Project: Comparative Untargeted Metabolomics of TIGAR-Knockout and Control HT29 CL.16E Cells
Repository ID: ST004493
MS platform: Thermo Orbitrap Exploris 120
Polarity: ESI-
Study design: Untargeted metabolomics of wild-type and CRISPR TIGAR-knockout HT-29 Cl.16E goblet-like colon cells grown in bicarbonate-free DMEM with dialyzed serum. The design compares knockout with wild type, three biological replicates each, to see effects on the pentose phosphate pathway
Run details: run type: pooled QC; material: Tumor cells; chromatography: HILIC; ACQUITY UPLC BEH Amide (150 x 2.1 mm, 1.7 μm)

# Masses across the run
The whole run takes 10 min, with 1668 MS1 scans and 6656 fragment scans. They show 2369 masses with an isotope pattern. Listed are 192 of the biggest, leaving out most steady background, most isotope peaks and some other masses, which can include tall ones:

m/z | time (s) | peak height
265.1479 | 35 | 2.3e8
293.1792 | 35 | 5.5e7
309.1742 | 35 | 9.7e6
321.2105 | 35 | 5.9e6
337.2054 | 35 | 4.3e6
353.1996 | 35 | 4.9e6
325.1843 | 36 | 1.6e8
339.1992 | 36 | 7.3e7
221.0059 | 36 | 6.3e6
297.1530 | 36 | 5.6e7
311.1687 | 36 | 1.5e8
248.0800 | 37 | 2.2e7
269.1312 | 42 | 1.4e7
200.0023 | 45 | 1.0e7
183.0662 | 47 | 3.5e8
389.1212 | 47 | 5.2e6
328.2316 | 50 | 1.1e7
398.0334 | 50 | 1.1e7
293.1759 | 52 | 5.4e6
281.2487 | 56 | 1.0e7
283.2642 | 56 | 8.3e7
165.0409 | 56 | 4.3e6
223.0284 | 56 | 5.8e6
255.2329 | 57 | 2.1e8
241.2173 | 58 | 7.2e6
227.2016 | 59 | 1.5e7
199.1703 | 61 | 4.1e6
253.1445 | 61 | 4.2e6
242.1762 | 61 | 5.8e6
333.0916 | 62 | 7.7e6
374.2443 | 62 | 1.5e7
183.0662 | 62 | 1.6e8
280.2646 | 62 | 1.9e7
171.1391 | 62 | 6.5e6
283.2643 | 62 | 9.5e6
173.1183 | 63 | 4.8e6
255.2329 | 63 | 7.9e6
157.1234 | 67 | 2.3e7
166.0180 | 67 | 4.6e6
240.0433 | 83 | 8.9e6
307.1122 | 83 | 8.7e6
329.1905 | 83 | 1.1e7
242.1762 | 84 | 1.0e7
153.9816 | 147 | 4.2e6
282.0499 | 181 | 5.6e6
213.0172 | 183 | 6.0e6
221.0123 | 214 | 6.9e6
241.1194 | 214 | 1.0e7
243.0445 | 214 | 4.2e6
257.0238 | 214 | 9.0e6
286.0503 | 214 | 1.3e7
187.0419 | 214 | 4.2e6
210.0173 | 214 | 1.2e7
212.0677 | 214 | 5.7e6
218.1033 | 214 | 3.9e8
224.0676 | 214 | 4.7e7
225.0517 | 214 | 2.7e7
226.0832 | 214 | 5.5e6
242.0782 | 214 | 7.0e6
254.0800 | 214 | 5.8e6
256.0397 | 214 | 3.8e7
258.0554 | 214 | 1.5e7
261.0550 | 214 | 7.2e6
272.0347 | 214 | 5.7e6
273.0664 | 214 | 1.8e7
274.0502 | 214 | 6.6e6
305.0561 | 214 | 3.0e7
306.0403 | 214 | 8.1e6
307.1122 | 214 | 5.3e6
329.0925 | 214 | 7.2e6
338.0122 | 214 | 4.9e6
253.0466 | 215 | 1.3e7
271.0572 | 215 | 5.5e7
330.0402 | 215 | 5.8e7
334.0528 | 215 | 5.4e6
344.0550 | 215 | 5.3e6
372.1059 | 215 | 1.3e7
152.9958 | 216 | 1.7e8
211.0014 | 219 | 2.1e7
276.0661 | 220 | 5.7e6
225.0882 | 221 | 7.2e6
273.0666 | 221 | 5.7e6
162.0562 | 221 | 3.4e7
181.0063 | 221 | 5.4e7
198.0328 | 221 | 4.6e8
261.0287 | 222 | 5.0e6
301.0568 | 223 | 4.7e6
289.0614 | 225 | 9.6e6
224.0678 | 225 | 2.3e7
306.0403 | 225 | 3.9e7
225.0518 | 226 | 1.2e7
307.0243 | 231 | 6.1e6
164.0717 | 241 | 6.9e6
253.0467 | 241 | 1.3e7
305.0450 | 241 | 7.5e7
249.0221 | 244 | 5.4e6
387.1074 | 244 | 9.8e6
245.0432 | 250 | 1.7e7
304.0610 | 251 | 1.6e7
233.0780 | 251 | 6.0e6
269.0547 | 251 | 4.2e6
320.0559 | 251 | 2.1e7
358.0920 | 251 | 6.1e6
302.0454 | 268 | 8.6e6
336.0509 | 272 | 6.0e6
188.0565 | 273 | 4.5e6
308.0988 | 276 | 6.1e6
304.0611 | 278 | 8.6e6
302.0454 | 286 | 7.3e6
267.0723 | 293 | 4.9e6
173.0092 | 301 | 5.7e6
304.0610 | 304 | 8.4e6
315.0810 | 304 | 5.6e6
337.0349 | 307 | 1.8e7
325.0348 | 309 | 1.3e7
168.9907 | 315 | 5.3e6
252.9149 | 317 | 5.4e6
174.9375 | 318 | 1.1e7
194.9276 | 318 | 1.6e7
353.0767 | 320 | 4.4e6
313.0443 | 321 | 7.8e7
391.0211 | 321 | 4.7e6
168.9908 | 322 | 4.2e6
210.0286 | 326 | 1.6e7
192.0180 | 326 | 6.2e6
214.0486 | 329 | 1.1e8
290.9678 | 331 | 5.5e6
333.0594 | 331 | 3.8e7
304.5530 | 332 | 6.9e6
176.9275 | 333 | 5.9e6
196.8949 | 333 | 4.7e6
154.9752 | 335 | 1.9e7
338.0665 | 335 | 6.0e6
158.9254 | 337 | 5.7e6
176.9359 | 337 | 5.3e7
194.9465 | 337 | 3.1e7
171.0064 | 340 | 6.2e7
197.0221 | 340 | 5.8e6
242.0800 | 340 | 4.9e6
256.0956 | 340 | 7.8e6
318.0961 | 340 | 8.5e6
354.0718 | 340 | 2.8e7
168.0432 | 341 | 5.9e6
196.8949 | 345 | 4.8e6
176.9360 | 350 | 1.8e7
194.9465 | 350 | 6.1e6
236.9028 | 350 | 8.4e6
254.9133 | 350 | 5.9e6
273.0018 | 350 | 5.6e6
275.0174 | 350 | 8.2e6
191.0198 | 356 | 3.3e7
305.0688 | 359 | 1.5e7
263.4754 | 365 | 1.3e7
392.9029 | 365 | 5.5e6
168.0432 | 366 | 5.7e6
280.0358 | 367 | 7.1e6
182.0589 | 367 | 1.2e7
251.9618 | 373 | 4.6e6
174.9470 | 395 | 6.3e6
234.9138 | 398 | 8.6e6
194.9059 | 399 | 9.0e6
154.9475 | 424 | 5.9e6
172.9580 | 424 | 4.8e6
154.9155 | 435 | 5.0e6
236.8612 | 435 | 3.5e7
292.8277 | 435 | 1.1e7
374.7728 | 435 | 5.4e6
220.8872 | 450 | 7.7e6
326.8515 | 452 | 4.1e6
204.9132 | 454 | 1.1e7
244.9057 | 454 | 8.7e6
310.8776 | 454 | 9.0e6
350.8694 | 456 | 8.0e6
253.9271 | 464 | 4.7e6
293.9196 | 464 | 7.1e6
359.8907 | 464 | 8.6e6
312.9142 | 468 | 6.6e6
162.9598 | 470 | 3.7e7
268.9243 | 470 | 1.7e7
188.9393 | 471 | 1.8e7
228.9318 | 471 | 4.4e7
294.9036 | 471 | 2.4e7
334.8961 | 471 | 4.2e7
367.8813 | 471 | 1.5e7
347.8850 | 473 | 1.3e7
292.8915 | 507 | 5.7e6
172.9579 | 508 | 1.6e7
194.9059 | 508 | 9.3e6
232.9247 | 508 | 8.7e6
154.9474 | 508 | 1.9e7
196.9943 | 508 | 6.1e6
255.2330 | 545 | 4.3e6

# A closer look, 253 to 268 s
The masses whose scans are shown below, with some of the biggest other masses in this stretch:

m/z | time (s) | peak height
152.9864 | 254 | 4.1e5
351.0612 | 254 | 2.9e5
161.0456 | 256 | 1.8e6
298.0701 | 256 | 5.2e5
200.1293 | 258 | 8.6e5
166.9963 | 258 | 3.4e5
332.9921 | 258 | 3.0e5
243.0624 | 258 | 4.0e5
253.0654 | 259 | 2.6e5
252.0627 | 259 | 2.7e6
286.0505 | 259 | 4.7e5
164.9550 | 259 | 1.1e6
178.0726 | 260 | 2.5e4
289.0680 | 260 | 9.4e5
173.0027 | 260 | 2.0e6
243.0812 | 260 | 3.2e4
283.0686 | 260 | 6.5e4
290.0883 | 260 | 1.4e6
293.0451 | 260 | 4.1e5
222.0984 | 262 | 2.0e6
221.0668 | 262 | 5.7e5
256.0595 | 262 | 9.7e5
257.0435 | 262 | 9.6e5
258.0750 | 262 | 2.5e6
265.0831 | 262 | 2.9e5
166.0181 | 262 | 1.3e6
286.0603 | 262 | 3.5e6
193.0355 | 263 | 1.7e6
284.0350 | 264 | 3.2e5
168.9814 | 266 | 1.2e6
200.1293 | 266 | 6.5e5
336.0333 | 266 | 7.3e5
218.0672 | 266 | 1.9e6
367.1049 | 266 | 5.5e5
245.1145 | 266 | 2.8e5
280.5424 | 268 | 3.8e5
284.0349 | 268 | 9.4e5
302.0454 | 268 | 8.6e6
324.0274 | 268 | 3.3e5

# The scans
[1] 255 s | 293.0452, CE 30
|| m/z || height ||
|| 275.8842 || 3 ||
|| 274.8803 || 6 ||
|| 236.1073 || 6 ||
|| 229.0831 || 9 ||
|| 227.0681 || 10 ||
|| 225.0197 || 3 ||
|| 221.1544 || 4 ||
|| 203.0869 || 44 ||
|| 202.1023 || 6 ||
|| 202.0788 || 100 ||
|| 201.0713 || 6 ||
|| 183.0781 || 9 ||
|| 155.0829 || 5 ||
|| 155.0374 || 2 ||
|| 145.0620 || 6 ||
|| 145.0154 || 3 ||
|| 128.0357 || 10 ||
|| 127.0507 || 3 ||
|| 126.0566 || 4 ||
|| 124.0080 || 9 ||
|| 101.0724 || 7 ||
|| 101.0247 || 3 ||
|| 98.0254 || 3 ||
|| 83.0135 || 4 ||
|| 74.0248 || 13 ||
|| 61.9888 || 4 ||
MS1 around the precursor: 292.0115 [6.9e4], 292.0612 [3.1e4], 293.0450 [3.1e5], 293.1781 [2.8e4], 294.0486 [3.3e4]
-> Fragments with one fitting formula: 145.0620 C5H9N2O3-, 128.0357 C5H6NO3-, 101.0724 C4H9N2O-, 74.0248 C2H4NO2-.

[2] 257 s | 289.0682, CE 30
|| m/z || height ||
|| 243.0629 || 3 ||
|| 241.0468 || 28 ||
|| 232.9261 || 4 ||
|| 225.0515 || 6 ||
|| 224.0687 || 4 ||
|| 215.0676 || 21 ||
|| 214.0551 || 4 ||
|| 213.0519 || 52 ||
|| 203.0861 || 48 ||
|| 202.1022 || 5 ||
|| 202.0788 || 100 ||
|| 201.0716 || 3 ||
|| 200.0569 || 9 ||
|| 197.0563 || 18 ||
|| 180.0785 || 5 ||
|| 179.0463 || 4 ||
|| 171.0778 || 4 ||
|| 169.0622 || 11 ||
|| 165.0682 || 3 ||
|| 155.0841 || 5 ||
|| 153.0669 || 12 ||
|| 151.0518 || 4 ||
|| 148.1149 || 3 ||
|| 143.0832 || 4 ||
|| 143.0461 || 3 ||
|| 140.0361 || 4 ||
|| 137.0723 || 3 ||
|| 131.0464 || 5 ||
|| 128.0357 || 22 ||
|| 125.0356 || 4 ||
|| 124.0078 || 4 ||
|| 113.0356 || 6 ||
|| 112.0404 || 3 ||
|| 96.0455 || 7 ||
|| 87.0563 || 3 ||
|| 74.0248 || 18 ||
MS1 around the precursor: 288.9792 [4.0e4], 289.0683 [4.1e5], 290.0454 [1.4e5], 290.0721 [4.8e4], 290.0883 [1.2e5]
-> The ion is C10H13N2O8-. This ion alone may not settle the call. Confidence 0.92.
Peak formulas, by exact mass: 74.0248 C2H4NO2-; 96.0455 C5H6NO- (C5H7NO7 lost); 113.0356 C4H5N2O2- (C6H8O6 lost); 125.0356 C5H5N2O2- (C5H8O6 lost); 128.0357 C5H6NO3- (C5H7NO5 lost); 131.0464 C4H7N2O3- (C6H6O5 lost); 140.0361 C6H6NO3- (C4H7NO5 lost); 151.0518 C7H7N2O2- (C3H6O6 lost); 153.0669 C7H9N2O2- (C3H4O6 lost); 169.0622 C7H9N2O3- (C3H4O5 lost); 197.0563 C8H9N2O4- (C2H4O4 lost); 200.0569 C8H10NO5- (C2H3NO3 lost); 213.0519 C8H9N2O5- (C2H4O3 lost); 215.0676 C8H11N2O5- (C2H2O3 lost); 225.0515 C9H9N2O5- (CH2O2 + H2O lost); 241.0468 C9H9N2O6- (CH4O2 lost)

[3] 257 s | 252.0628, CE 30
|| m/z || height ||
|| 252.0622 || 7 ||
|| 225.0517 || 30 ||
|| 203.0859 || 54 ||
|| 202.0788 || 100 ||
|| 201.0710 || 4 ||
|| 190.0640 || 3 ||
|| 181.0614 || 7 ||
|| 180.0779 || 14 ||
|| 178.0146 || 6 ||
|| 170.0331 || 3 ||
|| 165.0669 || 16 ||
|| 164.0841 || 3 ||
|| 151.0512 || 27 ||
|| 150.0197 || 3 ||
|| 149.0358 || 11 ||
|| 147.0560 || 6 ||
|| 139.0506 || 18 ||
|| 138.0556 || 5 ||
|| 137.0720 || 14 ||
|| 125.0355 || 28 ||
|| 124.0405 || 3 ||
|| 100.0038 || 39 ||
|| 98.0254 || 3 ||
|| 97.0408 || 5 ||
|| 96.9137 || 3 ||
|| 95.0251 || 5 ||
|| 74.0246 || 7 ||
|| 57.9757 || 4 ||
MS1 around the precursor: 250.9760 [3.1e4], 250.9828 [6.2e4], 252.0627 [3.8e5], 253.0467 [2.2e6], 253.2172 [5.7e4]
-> Losses from the precursor: HCN to 225.0517. Fragments with one fitting formula: 147.0560 C8H7N2O-, 138.0556 C7H8NO2-, 137.0720 C7H9N2O-, 125.0355 C5H5N2O2-, 100.0038 C3H2NO3-, 97.0408 C4H5N2O-, 95.0251 C4H3N2O-, 74.0246 C2H4NO2-.

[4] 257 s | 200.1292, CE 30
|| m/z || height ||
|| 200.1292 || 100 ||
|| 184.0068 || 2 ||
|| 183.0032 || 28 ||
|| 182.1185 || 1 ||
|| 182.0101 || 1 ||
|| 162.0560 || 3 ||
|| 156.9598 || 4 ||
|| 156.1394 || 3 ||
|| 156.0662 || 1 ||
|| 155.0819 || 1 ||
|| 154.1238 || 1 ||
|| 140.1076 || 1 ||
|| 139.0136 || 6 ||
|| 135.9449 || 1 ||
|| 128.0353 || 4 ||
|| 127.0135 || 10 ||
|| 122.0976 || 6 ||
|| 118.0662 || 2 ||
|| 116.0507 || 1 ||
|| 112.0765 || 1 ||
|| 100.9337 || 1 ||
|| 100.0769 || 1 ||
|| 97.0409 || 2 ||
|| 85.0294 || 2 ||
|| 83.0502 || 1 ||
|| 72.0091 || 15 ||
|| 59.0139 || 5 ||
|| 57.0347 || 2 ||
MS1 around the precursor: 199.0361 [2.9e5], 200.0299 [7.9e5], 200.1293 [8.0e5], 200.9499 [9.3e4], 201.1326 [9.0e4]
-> Tentative composition C10H18NO3-. The spectrum may be mixed.

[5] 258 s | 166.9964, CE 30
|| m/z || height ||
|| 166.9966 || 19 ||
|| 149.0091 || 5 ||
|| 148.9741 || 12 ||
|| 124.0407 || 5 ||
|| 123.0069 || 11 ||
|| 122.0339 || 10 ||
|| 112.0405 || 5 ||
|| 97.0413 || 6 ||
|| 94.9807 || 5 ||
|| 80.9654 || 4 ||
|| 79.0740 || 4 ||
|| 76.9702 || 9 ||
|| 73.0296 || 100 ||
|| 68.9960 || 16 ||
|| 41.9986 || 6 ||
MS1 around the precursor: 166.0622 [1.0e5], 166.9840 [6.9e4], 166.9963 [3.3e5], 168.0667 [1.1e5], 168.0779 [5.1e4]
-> Tentative composition C5H4NaO5-. This ion alone may not settle the call. Much of the strong signal is not assigned to this ion.

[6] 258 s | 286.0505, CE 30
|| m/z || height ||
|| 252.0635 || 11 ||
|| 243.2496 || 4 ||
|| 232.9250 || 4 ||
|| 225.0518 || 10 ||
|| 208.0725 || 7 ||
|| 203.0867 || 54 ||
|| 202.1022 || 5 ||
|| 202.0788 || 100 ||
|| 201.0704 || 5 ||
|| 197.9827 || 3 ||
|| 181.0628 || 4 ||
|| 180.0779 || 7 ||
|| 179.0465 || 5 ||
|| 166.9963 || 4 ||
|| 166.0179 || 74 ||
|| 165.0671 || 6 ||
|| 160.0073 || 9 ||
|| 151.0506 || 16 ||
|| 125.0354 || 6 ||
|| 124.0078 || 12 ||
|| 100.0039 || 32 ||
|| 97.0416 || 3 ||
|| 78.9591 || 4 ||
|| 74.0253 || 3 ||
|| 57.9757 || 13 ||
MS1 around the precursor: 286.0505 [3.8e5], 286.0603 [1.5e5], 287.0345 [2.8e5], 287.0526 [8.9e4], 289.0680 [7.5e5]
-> Tentative composition C10H12N3O5S-. This ion alone may not settle the call.

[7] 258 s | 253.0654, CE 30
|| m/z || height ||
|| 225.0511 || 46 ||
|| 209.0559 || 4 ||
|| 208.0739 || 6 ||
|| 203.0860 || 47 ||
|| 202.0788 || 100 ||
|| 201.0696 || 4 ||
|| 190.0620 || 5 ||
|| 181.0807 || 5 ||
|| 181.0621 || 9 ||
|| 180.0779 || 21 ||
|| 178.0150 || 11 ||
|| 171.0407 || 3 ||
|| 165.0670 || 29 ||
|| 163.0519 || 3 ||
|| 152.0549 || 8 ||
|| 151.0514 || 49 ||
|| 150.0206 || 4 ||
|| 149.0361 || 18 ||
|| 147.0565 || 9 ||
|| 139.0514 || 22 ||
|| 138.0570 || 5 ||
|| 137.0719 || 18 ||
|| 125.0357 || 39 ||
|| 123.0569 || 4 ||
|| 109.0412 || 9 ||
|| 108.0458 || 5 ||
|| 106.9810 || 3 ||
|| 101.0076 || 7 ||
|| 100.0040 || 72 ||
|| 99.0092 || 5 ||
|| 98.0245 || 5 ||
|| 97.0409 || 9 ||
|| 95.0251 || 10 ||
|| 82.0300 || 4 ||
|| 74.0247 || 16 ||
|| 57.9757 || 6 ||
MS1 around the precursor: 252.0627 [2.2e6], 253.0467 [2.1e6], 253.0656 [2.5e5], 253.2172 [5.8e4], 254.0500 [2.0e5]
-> Fragments with one fitting formula: 139.0514 C6H7N2O2-, 137.0719 C7H9N2O-, 125.0357 C5H5N2O2-, 108.0458 C6H6NO-, 100.0040 C3H2NO3-, 99.0092 C4H3O3-, 98.0245 C4H4NO2-, 97.0409 C4H5N2O-, 95.0251 C4H3N2O-, 74.0247 C2H4NO2-. Commonly read as 74.0247 (glycinate), though other structures fit. The spectrum may be mixed.

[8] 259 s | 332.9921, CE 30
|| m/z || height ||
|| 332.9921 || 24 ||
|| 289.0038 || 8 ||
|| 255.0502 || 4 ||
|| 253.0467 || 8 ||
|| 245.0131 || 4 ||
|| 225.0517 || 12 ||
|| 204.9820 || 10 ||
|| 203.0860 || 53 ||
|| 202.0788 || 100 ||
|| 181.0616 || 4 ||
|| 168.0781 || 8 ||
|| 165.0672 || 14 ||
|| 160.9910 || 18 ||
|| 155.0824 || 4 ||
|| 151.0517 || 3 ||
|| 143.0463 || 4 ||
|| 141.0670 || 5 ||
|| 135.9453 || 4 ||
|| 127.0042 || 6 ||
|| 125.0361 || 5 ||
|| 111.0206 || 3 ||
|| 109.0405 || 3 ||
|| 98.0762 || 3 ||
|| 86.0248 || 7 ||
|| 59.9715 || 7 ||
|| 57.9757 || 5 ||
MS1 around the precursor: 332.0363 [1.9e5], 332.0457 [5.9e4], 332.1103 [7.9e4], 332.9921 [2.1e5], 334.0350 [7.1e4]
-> Fragments with one fitting formula: 86.0248 C3H4NO2-.

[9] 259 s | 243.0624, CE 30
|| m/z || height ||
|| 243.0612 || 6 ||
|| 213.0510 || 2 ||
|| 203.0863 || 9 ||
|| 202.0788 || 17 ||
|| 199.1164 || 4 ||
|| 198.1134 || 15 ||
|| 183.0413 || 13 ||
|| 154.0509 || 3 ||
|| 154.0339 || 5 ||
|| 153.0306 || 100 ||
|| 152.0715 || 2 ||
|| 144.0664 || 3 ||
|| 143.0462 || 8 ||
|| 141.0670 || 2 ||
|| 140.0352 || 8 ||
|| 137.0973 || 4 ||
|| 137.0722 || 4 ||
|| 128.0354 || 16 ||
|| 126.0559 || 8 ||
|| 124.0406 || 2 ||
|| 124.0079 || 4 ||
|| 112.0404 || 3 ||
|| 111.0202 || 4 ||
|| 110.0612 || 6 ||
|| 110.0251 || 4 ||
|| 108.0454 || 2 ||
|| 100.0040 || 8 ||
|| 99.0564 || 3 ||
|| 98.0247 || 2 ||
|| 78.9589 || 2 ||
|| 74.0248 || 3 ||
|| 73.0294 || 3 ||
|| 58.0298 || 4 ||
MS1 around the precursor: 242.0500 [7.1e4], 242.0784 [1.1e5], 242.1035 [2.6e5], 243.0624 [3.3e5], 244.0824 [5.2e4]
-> The ion is C9H11N2O6-. Confidence 0.98.
Peak formulas, by exact mass: 58.0298 C2H4NO- (C7H7NO5 lost); 100.0040 C3H2NO3- (C6H9NO3 lost); 110.0251 C5H4NO2- (C4H7NO4 lost); 110.0612 C6H8NO- (C3H3NO5 lost); 111.0202 C4H3N2O2- (C5H8O4 lost); 126.0559 C6H8NO2- (C3H3NO4 lost); 128.0354 C5H6NO3- (C4H5NO3 lost); 137.0722 C7H9N2O- (C2H2O5 lost); 140.0352 C6H6NO3- (C3H5NO3 lost); 143.0462 C5H7N2O3- (C4H4O3 lost); 153.0306 C6H5N2O3- (C3H6O3 lost); 183.0413 C7H7N2O4- (C2H4O2 lost); 243.0612 C9H11N2O6- precursor

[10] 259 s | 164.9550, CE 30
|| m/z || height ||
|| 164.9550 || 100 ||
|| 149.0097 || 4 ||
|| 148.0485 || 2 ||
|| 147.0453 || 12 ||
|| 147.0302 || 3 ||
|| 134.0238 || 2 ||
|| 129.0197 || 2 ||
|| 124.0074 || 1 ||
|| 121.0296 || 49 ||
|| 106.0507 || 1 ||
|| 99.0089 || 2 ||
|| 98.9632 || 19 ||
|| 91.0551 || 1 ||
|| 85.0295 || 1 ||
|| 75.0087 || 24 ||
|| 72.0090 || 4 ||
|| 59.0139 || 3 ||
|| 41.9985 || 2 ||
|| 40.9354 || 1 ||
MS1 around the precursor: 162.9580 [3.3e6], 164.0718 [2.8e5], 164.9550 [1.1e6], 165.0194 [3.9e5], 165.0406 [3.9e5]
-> No annotation.

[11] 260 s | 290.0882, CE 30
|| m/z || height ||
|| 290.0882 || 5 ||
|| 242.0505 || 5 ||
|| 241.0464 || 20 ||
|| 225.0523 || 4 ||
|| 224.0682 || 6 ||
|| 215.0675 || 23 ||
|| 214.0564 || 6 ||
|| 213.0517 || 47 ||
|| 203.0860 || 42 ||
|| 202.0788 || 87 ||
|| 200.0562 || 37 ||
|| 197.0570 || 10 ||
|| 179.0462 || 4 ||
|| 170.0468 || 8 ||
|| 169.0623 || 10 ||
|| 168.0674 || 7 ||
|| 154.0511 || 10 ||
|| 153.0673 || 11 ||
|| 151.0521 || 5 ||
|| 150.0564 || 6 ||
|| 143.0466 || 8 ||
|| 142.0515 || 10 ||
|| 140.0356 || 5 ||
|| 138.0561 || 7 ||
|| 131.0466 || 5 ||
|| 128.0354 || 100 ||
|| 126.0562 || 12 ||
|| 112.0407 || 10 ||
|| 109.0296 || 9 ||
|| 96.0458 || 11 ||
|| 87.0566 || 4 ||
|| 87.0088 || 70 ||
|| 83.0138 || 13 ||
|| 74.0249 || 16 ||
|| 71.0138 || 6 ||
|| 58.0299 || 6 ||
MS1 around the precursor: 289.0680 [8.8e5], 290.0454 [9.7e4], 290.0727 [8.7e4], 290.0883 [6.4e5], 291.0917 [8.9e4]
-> Tentative composition C11H16NO8-. Confidence 0.80.
Peak formulas, by exact mass: 58.0299 C2H4NO-; 71.0138 C3H3O2-; 74.0249 C2H4NO2-; 83.0138 C4H3O2-; 87.0088 C3H3O3-; 96.0458 C5H6NO- (C6H10O7 lost); 109.0296 C6H5O2- (C5H11NO6 lost); 112.0407 C5H6NO2- (C6H10O6 lost); 126.0562 C6H8NO2- (C5H8O6 lost); 128.0354 C5H6NO3- (C6H10O5 lost); 138.0561 C7H8NO2- (C4H8O6 lost); 140.0356 C6H6NO3- (C5H10O5 lost); 142.0515 C6H8NO3- (C5H8O5 lost); 150.0564 C8H8NO2- (C3H8O6 lost); 154.0511 C7H8NO3- (C4H8O5 lost); 168.0674 C8H10NO3- (C3H6O5 lost); 170.0468 C7H8NO4- (C4H8O4 lost); 200.0562 C8H10NO5- (C3H6O3 lost); 290.0882 C11H16NO8- precursor

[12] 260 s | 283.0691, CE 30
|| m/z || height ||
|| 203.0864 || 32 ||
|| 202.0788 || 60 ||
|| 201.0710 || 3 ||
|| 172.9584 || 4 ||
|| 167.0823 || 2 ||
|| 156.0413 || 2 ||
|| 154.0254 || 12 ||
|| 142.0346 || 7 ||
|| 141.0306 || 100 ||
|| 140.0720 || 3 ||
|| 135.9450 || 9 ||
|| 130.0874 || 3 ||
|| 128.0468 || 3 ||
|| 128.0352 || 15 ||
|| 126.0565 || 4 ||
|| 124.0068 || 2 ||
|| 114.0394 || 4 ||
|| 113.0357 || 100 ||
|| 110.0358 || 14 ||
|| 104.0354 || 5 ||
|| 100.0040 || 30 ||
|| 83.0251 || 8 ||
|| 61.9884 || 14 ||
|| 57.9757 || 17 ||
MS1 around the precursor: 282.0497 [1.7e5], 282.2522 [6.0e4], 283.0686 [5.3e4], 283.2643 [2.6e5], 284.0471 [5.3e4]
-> Possibly a dimer of the ion at 141.0306. Fragments with one fitting formula: 141.0306 C5H5N2O3-, 128.0352 C5H6NO3-, 113.0357 C4H5N2O2-, 110.0358 C4H4N3O-, 104.0354 C3H6NO3-, 100.0040 C3H2NO3-, 83.0251 C3H3N2O-. The spectrum may be mixed.

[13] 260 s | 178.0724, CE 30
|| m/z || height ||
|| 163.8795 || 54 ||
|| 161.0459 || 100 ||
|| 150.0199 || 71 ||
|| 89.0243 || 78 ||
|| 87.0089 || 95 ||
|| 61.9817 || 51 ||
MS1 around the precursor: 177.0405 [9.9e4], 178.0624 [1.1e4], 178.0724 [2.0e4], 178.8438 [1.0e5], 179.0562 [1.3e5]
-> Tentative composition C6H12NO5-. Confidence 0.84. The spectrum may be mixed.
Ranked candidates for C6H13NO5 [M-H]-: Nojirimycin, OCC1NC(O)C(O)C(O)C1O (7%); NC(CO)C(O)C(=O)C(O)CO (in silico) (5%); other (88%)
Peak formulas, by exact mass: 87.0089 C3H3O3- (C3H9NO2 lost); 89.0243 C3H5O3- (C3H7NO2 lost); 161.0459 C6H9O5- (NH3 lost)

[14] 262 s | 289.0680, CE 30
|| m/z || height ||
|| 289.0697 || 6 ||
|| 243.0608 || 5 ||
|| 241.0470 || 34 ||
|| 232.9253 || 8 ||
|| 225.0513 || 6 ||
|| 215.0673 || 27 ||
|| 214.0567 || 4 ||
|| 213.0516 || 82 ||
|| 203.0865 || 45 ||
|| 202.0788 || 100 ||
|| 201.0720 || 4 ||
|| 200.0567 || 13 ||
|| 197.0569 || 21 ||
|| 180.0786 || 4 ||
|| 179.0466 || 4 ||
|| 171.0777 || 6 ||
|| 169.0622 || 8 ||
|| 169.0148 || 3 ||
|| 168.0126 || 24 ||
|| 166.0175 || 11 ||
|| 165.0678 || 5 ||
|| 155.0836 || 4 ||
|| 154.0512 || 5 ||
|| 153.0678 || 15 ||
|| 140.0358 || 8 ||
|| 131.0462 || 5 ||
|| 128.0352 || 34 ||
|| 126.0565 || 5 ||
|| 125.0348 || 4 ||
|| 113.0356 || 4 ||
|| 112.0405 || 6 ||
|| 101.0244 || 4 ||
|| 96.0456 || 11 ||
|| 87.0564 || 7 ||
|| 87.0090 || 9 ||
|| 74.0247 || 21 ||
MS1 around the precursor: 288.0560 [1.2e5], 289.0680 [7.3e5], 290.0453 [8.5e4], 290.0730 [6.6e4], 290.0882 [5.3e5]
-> The ion is C10H13N2O8-. This ion alone may not settle the call. Confidence 0.95.
Peak formulas, by exact mass: 74.0247 C2H4NO2-; 87.0090 C3H3O3-; 87.0564 C3H7N2O-; 96.0456 C5H6NO- (C5H7NO7 lost); 101.0244 C4H5O3- (C6H8N2O5 lost); 112.0405 C5H6NO2- (C5H7NO6 lost); 113.0356 C4H5N2O2- (C6H8O6 lost); 125.0348 C5H5N2O2- (C5H8O6 lost); 126.0565 C6H8NO2- (C4H5NO6 lost); 128.0352 C5H6NO3- (C5H7NO5 lost); 131.0462 C4H7N2O3- (C6H6O5 lost); 140.0358 C6H6NO3- (C4H7NO5 lost); 153.0678 C7H9N2O2- (C3H4O6 lost); 154.0512 C7H8NO3- (C3H5NO5 lost); 165.0678 C8H9N2O2- (C2H4O6 lost); 169.0622 C7H9N2O3- (C3H4O5 lost); 171.0777 C7H11N2O3- (C3H2O5 lost); 179.0466 C8H7N2O3- (C2H6O5 lost); 197.0569 C8H9N2O4- (C2H4O4 lost); 200.0567 C8H10NO5- (C2H3NO3 lost); 213.0516 C8H9N2O5- (C2H4O3 lost); 215.0673 C8H11N2O5- (C2H2O3 lost); 225.0513 C9H9N2O5- (CH2O2 + H2O lost); 241.0470 C9H9N2O6- (CH4O2 lost); 289.0697 C10H13N2O8- precursor

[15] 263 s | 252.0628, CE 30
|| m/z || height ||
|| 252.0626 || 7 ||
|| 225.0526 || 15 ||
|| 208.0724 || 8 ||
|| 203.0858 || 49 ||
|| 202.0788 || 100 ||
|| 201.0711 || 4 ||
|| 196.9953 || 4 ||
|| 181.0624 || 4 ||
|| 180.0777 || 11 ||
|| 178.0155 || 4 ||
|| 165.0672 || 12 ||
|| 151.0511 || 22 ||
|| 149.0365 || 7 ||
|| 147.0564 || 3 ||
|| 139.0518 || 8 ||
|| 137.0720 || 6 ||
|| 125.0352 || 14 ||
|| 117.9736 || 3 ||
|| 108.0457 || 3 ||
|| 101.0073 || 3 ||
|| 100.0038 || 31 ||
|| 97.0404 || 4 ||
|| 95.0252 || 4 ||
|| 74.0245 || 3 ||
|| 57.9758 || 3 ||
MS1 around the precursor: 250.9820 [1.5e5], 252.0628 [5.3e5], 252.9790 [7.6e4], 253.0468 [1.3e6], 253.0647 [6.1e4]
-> Losses from the precursor: HCN to 225.0526. Fragments with one fitting formula: 137.0720 C7H9N2O-, 125.0352 C5H5N2O2-, 100.0038 C3H2NO3-.

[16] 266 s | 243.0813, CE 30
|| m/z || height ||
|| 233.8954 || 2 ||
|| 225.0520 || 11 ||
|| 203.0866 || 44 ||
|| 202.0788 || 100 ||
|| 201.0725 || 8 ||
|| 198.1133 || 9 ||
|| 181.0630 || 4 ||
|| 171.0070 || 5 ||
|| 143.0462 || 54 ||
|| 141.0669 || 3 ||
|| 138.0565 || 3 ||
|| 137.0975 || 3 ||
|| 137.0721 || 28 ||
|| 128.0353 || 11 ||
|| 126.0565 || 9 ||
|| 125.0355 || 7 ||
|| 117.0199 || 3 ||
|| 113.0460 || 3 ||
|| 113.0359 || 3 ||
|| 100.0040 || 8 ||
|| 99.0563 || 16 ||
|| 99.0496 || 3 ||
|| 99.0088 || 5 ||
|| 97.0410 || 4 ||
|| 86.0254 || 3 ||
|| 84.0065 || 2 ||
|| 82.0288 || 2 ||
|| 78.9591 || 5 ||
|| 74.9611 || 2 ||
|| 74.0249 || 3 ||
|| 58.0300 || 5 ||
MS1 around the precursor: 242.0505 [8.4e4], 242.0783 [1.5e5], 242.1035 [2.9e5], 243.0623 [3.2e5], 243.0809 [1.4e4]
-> Tentative composition C9H12N3O5-. The selected precursor is its M+1 isotope peak. The spectrum may be mixed.

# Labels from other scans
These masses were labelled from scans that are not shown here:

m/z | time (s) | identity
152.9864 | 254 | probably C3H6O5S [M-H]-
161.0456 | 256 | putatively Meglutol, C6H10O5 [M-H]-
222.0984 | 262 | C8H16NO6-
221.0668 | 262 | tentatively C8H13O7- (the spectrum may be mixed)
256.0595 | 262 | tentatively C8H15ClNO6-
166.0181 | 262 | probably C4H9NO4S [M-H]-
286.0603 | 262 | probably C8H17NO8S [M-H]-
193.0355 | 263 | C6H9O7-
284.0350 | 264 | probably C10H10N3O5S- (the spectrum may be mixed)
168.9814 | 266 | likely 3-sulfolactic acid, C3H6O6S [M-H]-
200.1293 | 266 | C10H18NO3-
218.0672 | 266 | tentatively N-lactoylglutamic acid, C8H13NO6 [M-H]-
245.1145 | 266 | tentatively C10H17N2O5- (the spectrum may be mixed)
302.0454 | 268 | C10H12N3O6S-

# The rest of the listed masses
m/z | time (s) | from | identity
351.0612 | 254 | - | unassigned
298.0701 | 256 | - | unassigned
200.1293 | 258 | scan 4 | tentatively C10H18NO3- (the spectrum may be mixed)
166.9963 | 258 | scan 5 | tentatively C5H4NaO5- (the spectrum may be mixed)
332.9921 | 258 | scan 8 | unassigned
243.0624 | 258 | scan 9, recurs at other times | C9H11N2O6- (perhaps background, or a peak's tail)
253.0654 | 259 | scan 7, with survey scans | probably an isotope peak of 252.0627
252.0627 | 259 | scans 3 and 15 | unassigned
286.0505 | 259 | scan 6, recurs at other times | tentatively C10H12N3O5S- (perhaps background, or a peak's tail)
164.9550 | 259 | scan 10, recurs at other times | unassigned (perhaps background, or a peak's tail)
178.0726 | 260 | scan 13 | tentatively C6H12NO5- (the spectrum may be mixed)
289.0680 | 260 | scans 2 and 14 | probably C10H13N2O8-
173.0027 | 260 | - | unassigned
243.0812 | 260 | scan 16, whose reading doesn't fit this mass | unassigned
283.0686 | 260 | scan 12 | unassigned
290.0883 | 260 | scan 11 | tentatively C11H16NO8-
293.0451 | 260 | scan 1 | unassigned
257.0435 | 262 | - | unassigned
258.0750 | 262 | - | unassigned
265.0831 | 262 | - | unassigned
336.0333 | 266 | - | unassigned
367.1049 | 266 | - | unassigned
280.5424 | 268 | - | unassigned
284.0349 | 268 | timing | probably [M-H-H2O]- of the molecule that gives 302.0454 (C10H13N3O6S)
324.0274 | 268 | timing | probably [M+Na-2H]- of the molecule that gives 302.0454 (C10H13N3O6S)

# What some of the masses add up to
- At 268 s, 3 masses probably come from one molecule, C10H13N3O6S: 302.0454 [M-H]-, 324.0274 [M+Na-2H]- and 284.0349 [M-H-H2O]-.